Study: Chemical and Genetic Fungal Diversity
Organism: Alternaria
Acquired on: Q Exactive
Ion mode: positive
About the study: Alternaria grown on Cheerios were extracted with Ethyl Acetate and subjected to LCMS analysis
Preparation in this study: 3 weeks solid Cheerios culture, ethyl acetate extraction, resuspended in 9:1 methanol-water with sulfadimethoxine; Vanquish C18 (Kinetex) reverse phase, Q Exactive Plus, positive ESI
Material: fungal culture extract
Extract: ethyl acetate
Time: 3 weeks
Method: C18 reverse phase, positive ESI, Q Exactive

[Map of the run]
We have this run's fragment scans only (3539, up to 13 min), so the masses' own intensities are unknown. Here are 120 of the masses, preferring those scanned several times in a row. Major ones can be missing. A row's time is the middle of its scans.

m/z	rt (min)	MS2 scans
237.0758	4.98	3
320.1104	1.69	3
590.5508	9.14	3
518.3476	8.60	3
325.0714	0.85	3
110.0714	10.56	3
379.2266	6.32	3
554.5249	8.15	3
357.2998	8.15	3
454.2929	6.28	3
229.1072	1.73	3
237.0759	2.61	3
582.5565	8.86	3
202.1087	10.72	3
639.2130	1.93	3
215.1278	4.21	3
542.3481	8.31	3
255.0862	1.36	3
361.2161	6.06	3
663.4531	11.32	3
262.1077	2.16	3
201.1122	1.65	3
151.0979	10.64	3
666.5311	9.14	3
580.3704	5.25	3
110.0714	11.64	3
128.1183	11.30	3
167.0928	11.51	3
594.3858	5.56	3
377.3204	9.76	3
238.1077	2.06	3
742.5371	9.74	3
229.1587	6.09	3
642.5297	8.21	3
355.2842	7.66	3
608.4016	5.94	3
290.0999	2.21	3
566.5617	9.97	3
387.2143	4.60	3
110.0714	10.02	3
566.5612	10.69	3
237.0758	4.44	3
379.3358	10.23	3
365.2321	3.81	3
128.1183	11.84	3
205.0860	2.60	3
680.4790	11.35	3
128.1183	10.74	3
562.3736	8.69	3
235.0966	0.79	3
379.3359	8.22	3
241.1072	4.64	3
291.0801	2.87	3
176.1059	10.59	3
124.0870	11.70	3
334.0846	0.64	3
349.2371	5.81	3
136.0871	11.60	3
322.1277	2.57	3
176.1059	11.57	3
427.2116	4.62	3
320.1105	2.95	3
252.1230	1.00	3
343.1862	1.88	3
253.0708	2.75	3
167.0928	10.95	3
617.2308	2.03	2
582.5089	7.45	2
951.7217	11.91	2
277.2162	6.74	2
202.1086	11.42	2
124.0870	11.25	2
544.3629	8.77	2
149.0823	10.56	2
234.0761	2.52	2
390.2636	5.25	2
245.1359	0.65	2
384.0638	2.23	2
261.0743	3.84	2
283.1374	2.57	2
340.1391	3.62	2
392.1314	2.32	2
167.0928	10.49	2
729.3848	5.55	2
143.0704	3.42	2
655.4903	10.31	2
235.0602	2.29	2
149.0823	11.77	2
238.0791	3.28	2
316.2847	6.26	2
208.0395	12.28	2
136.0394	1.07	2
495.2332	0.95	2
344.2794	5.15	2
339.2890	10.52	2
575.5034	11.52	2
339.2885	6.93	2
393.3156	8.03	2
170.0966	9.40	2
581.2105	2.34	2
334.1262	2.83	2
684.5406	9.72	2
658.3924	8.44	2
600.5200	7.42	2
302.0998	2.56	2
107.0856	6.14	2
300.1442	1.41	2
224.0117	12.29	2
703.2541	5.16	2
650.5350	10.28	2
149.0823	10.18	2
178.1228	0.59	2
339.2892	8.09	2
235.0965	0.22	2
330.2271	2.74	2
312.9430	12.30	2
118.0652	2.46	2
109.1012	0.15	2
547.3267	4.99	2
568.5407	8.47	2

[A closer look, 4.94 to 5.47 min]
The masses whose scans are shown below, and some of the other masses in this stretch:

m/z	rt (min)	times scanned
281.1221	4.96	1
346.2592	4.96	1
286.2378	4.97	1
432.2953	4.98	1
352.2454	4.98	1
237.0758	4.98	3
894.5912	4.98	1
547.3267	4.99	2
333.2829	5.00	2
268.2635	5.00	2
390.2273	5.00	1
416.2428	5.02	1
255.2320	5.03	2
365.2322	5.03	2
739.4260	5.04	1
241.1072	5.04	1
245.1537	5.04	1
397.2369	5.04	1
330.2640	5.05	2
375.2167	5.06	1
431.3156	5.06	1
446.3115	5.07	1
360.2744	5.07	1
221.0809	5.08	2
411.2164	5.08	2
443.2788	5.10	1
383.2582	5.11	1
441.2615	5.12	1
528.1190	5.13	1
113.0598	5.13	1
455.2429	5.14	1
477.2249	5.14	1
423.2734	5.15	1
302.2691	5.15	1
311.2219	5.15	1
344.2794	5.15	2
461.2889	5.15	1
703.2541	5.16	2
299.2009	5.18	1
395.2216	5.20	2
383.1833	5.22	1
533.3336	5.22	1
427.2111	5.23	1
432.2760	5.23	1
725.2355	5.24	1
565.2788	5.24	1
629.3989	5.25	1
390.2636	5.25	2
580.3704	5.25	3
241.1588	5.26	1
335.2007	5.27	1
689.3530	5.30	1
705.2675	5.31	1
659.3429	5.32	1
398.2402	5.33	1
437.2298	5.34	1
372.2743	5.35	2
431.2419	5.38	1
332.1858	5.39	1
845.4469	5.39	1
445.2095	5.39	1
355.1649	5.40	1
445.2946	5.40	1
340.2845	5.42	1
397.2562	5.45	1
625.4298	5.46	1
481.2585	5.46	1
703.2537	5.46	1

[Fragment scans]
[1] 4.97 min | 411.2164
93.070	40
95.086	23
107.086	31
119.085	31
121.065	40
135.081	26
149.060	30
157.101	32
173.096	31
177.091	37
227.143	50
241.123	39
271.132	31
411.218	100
Ion formula C25H31O5+; adduct and structure open. (p = 1.00).
Peak assignments:
  93.070: C7H9+
  95.086: C7H11+
  107.086: C8H11+
  119.085: C9H11+
  121.065: C8H9O+
  135.081: C9H11O+
  149.060: C9H9O2+
  157.101: C12H13+
  173.096: C12H13O+
  177.091: C11H13O2+
  227.143: C16H19O+
  241.123: C16H17O2+
  271.132: C17H19O3+
  411.218: C25H31O5+ precursor

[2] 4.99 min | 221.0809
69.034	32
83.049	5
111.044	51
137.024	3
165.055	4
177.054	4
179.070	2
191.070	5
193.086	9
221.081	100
Ion formula C12H13O4+; adduct and structure open. (p = 0.99).
Peak assignments:
  69.034: C4H5O+
  83.049: C5H7O+
  111.044: C6H7O2+
  137.024: C7H5O3+
  165.055: C9H9O3+
  177.054: C10H9O3+
  179.070: C10H11O3+
  191.070: C11H11O3+
  193.086: C11H13O3+
  221.081: C12H13O4+ precursor

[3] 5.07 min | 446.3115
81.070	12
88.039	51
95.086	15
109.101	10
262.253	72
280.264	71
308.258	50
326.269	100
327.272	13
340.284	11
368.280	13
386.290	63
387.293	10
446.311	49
Likely formula C23H43NO7 ([M+H]+, ion C23H44NO7+). (p = 0.78).
Peak assignments:
  81.070: C6H9+
  88.039: C3H6NO2+
  95.086: C7H11+
  109.101: C8H13+
  262.253: C18H32N+
  280.264: C18H34NO+
  308.258: C19H34NO2+
  326.269: C19H36NO3+
  340.284: C20H38NO3+
  368.280: C21H38NO4+
  386.290: C21H40NO5+
  446.311: C23H44NO7+ precursor

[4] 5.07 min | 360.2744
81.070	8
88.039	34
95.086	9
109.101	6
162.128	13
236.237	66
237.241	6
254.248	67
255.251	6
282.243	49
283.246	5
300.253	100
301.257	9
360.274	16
Likely formula C19H37NO5 ([M+H]+, ion C19H38NO5+). (p = 0.85).
Peak assignments:
  81.070: C6H9+
  88.039: C3H6NO2+
  95.086: C7H11+
  109.101: C8H13+
  162.128: C11H16N+
  236.237: C16H30N+
  254.248: C16H32NO+
  282.243: C17H32NO2+
  300.253: C17H34NO3+
  360.274: C19H38NO5+ precursor

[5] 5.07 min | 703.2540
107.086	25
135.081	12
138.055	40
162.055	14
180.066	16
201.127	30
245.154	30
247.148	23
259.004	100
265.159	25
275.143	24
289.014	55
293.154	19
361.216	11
Small ions: 138.055 C7H8NO2+, 135.081 C9H11O+, 107.086 C8H11+. Ranked ion formulas (unconfirmed): C30H43N2O17+ 0.11.

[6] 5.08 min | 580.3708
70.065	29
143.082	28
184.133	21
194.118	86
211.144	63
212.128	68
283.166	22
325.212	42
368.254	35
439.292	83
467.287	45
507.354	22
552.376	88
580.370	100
Likely formula C29H49N5O7 ([M+H]+, ion C29H50N5O7+). (p = 1.00). Class: Peptidomimetics.
Peak assignments:
  70.065: C4H8N+
  143.082: C6H11N2O2+
  184.133: C10H18NO2+
  194.118: C11H16NO2+
  211.144: C11H19N2O2+
  212.128: C11H18NO3+
  283.166: C14H23N2O4+
  325.212: C17H29N2O4+
  368.254: C19H34N3O4+
  439.292: C22H39N4O5+
  467.287: C23H39N4O6+
  507.354: C27H47N4O5+
  552.376: C28H50N5O6+
  580.370: C29H50N5O7+ precursor

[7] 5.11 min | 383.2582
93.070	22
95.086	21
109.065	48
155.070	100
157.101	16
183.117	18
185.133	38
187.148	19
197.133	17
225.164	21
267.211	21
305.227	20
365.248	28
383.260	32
Ion formula C25H35O3+; adduct and structure open. (p = 0.98).
Peak assignments:
  93.070: C7H9+
  95.086: C7H11+
  109.065: C7H9O+
  155.070: C8H11O3+
  157.101: C12H13+
  183.117: C14H15+
  185.133: C14H17+
  187.148: C14H19+
  197.133: C15H17+
  225.164: C17H21+
  267.211: C20H27+
  305.227: C23H29+
  365.248: C25H33O2+
  383.260: C25H35O3+ precursor

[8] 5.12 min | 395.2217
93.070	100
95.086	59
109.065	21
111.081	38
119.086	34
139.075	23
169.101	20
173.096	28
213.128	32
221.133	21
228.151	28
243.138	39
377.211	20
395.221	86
Ion formula C25H31O4+; adduct and structure open. (p = 1.00).
Peak assignments:
  93.070: C7H9+
  95.086: C7H11+
  109.065: C7H9O+
  111.081: C7H11O+
  119.086: C9H11+
  139.075: C8H11O2+
  169.101: C13H13+
  173.096: C12H13O+
  213.128: C15H17O+
  221.133: C17H17+
  228.151: C16H20O+•
  243.138: C16H19O2+
  377.211: C25H29O3+
  395.221: C25H31O4+ precursor

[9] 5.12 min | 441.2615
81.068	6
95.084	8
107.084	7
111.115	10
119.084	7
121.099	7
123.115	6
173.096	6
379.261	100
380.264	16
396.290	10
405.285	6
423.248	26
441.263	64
Likely formula C25H38O5 ([M+Na]+, ion C25H38NaO5+). (p = 0.90).
Peak assignments:
  173.096: C12H13O+
  379.261: C24H36NaO2+
  441.263: C25H38NaO5+ precursor

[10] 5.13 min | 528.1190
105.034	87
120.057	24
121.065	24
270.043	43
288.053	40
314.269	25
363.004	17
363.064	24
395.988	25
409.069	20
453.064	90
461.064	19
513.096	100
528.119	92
Small ions: 121.065 C8H9O+. Ranked ion formulas (unconfirmed): C26H21F3N3O4S+ 0.42.

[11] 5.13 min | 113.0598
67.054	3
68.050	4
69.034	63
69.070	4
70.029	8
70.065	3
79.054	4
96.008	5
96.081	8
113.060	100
Ion formula C6H9O2+; adduct and structure open. (p = 1.00).
Peak assignments:
  67.054: C5H7+
  69.034: C4H5O+
  69.070: C5H9+
  113.060: C6H9O2+ precursor
Ranked candidates for C6H10O3 [M+H-H2O]+:
  (Hydroxyethyl)methacrylate, C=C(C)C(=O)OCCO (0.39)
  something else (0.61)

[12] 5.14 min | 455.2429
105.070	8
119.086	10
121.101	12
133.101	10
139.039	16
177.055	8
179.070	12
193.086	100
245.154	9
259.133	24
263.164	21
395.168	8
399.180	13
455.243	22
Ion formula C27H35O6+; adduct and structure open. (p = 0.99).
Peak assignments:
  105.070: C8H9+
  119.086: C9H11+
  133.101: C10H13+
  139.039: C7H7O3+
  177.055: C10H9O3+
  179.070: C10H11O3+
  193.086: C11H13O3+
  245.154: C16H21O2+
  259.133: C16H19O3+
  263.164: C16H23O3+
  399.180: C23H27O6+
  455.243: C27H35O6+ precursor

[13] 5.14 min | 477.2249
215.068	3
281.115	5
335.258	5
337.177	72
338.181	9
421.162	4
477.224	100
Ion formula C27H34NaO6+; adduct and structure open. Another ion of the same compound would help confirm this. (p = 0.97).
Peak assignments:
  215.068: C11H12NaO3+
  281.115: C16H18NaO3+
  337.177: C20H26NaO3+
  421.162: C23H26NaO6+
  477.224: C27H34NaO6+ precursor

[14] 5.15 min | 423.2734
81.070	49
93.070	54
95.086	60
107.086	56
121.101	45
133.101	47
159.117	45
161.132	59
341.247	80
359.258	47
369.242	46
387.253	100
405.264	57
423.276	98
Ion formula C24H39O6+; adduct and structure open. Another ion of the same compound would help confirm this. (p = 0.91).
Peak assignments:
  81.070: C6H9+
  93.070: C7H9+
  95.086: C7H11+
  107.086: C8H11+
  133.101: C10H13+
  159.117: C12H15+
  161.132: C12H17+
  341.247: C23H33O2+
  359.258: C23H35O3+
  369.242: C24H33O3+
  387.253: C24H35O4+
  405.264: C24H37O5+
  423.276: C24H39O6+ precursor

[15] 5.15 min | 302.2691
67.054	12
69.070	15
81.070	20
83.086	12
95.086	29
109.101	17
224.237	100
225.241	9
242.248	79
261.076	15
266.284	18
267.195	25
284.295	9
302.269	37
Likely formula C17H35NO3 ([M+H]+, ion C17H36NO3+). (p = 0.94).
Peak assignments:
  67.054: C5H7+
  69.070: C5H9+
  81.070: C6H9+
  83.086: C6H11+
  95.086: C7H11+
  109.101: C8H13+
  224.237: C15H30N+
  242.248: C15H32NO+
  302.269: C17H36NO3+ precursor

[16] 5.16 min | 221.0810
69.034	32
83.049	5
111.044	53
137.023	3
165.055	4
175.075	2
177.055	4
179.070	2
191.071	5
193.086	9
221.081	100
Ion formula C12H13O4+; adduct and structure open. (p = 0.99).
Peak assignments:
  69.034: C4H5O+
  83.049: C5H7O+
  111.044: C6H7O2+
  137.023: C7H5O3+
  165.055: C9H9O3+
  175.075: C11H11O2+
  177.055: C10H9O3+
  179.070: C10H11O3+
  191.071: C11H11O3+
  193.086: C11H13O3+
  221.081: C12H13O4+ precursor

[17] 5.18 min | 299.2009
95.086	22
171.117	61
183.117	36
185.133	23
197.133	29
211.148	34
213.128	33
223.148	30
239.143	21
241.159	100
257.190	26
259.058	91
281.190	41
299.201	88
Ion formula C20H27O2+; adduct and structure open. (p = 1.00).
Peak assignments:
  95.086: C7H11+
  171.117: C13H15+
  183.117: C14H15+
  185.133: C14H17+
  197.133: C15H17+
  211.148: C16H19+
  213.128: C15H17O+
  223.148: C17H19+
  239.143: C17H19O+
  241.159: C17H21O+
  257.190: C18H25O+
  281.190: C20H25O+
  299.201: C20H27O2+ precursor

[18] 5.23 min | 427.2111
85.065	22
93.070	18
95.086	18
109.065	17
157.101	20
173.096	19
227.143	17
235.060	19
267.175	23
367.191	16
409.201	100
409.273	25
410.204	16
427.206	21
Ion formula probably C25H31O6+. (p = 0.83).
Peak assignments:
  85.065: C5H9O+
  93.070: C7H9+
  95.086: C7H11+
  109.065: C7H9O+
  157.101: C12H13+
  173.096: C12H13O+
  227.143: C16H19O+
  235.060: C12H11O5+
  267.175: C19H23O+
  367.191: C23H27O4+
  409.201: C25H29O5+

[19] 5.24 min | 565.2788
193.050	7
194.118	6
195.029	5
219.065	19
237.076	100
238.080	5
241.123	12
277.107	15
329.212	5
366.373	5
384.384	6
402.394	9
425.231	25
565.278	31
Ranked ion formulas (unconfirmed): C27H42N4O7P+ 0.18.

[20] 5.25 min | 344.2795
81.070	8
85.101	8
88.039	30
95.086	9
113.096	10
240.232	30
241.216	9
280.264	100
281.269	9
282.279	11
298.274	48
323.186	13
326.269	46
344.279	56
Ion formula C19H38NO4+; adduct and structure open. (p = 1.00).
Peak assignments:
  81.070: C6H9+
  85.101: C6H13+
  88.039: C3H6NO2+
  95.086: C7H11+
  113.096: C7H13O+
  240.232: C15H30NO+
  241.216: C15H29O2+
  280.264: C18H34NO+
  282.279: C18H36NO+
  298.274: C18H36NO2+
  326.269: C19H36NO3+
  344.279: C19H38NO4+ precursor

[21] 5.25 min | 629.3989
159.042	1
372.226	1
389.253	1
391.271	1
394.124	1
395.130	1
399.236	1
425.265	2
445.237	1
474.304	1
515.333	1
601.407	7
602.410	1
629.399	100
Likely formula C31H54N6O6 ([M+Na]+, ion C31H54N6NaO6+). Another ion of the same compound would help confirm this. (p = 0.92).
Peak assignments:
  372.226: C19H31N3NaO3+
  389.253: C19H34N4NaO3+
  474.304: C23H41N5NaO4+
  601.407: C30H54N6NaO5+
  629.399: C31H54N6NaO6+ precursor

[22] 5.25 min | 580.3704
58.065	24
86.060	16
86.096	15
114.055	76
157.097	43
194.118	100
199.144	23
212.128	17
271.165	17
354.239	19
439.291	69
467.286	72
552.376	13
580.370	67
Neutral formula C29H49N5O7 ([M+H]+); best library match destruxin B2, SMILES CC(C)CC1OC(=O)CCNC(=O)C(C)N(C)C(=O)C(C(C)C)N(C)C(=O)C(C(C)C)NC(=O)C2CCCN2C1=O. (Organic acids and derivatives > Peptidomimetics).
Peak assignments:
  58.065: C3H8N+
  86.060: C4H8NO+
  86.096: C5H12N+
  114.055: C5H8NO2+
  157.097: C7H13N2O2+
  194.118: C11H16NO2+
  199.144: C10H19N2O2+
  212.128: C11H18NO3+
  271.165: C13H23N2O4+
  354.239: C18H32N3O4+
  439.291: C22H39N4O5+
  467.286: C23H39N4O6+
  580.370: C29H50N5O7+ precursor

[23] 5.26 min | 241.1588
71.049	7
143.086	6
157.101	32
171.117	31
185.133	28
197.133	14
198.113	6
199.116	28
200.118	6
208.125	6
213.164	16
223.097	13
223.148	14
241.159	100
Ion formula C17H21O+; adduct and structure open. (p = 1.00).
Peak assignments:
  71.049: C4H7O+
  143.086: C11H11+
  157.101: C12H13+
  171.117: C13H15+
  185.133: C14H17+
  197.133: C15H17+
  208.125: C16H16+•
  213.164: C16H21+
  223.148: C17H19+
  241.159: C17H21O+ precursor

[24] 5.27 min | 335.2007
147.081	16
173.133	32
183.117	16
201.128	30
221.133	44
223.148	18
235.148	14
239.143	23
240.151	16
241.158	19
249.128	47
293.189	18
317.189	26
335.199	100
The ion is best explained as C23H27O2+.
Peak assignments:
  147.081: C10H11O+
  173.133: C13H17+
  183.117: C14H15+
  201.128: C14H17O+
  221.133: C17H17+
  223.148: C17H19+
  235.148: C18H19+
  239.143: C17H19O+
  240.151: C17H20O+•
  241.158: C17H21O+
  249.128: C18H17O+
  317.189: C23H25O+
  335.199: C23H27O2+ precursor

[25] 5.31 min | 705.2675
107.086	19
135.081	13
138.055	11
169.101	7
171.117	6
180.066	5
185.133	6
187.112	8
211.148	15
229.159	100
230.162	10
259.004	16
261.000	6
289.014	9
Small ions: 171.117 C13H15+, 169.101 C13H13+, 138.055 C7H8NO2+, 135.081 C9H11O+, 107.086 C8H11+.

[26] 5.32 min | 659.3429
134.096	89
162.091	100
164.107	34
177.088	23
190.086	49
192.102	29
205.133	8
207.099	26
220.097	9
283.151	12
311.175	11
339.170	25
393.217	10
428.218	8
Ion formula probably C36H51O11+. A better scan would help confirm this. Much of the strong signal is not assigned to this ion.

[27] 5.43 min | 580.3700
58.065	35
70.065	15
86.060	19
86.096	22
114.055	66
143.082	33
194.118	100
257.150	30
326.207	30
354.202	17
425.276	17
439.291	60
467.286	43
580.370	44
Ion formula C29H50N5O7+; adduct and structure open. (p = 1.00).
Peak assignments:
  58.065: C3H8N+
  70.065: C4H8N+
  86.060: C4H8NO+
  86.096: C5H12N+
  114.055: C5H8NO2+
  143.082: C6H11N2O2+
  194.118: C11H16NO2+
  257.150: C12H21N2O4+
  326.207: C16H28N3O4+
  354.202: C17H28N3O5+
  425.276: C21H37N4O5+
  439.291: C22H39N4O5+
  467.286: C23H39N4O6+
  580.370: C29H50N5O7+ precursor

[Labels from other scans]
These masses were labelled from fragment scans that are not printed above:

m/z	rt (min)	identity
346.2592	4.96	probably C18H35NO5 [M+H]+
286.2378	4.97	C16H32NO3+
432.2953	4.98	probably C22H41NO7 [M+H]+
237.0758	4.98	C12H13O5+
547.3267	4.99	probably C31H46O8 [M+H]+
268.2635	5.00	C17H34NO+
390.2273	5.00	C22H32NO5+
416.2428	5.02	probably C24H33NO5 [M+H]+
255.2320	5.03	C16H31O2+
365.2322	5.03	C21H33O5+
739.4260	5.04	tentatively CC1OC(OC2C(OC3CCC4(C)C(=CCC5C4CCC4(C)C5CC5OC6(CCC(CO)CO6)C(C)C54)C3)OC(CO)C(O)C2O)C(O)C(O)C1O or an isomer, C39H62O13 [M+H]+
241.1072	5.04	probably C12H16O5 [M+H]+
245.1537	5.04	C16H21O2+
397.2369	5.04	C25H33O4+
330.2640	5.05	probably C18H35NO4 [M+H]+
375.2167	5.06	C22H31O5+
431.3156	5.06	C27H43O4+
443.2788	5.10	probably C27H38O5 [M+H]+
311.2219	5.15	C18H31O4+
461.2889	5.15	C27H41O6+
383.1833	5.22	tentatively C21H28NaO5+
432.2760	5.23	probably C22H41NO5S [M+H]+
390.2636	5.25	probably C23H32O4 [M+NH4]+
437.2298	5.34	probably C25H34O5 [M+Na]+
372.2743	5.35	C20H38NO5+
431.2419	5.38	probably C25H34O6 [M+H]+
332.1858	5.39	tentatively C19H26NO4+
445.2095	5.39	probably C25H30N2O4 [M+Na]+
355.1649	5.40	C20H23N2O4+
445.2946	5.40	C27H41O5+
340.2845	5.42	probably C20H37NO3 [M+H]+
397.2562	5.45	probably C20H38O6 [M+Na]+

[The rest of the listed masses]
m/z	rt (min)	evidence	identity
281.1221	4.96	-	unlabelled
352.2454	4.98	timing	probably [M+Na]+ of the molecule that gives 330.2640 (C18H35NO4)
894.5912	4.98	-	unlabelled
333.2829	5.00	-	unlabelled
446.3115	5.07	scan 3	probably C23H43NO7 [M+H]+
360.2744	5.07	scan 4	probably C19H37NO5 [M+H]+
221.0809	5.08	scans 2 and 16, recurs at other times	C12H13O4+ (perhaps background, or a peak's tail)
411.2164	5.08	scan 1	C25H31O5+
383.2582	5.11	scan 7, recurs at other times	C25H35O3+ (perhaps background, or a peak's tail)
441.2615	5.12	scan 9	probably C25H38O5 [M+Na]+
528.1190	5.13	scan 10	unlabelled
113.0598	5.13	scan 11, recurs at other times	C6H9O2+ (perhaps background, or a peak's tail)
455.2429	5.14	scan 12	C27H35O6+
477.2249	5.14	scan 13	probably C27H34NaO6+
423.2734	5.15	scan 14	probably C24H39O6+
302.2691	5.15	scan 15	probably C17H35NO3 [M+H]+
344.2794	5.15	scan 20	C19H38NO4+
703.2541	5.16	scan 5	unlabelled
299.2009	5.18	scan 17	C20H27O2+
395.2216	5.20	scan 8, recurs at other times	C25H31O4+ (perhaps background, or a peak's tail)
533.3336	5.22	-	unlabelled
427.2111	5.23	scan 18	tentatively C25H31O6+
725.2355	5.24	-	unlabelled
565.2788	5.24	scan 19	unlabelled
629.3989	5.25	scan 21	probably C31H54N6O6 [M+Na]+
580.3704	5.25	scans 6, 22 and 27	putatively destruxin B2, C29H49N5O7 [M+H]+
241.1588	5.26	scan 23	C17H21O+
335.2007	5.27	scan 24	C23H27O2+
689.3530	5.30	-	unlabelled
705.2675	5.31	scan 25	unlabelled
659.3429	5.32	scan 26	tentatively C36H51O11+ (the spectrum may be mixed)
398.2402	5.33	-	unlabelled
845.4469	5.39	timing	probably [2M+H]+ of the molecule that gives 445.2095 (C25H30N2O4)
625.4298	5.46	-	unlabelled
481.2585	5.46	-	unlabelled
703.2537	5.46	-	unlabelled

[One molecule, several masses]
- At 5.05 min, 2 masses probably come from one molecule, C18H35NO4: 330.2640 [M+H]+ and 352.2454 [M+Na]+.
- At 5.39 min, 2 masses probably come from one molecule, C25H30N2O4: 445.2095 [M+Na]+ and 845.4469 [2M+H]+.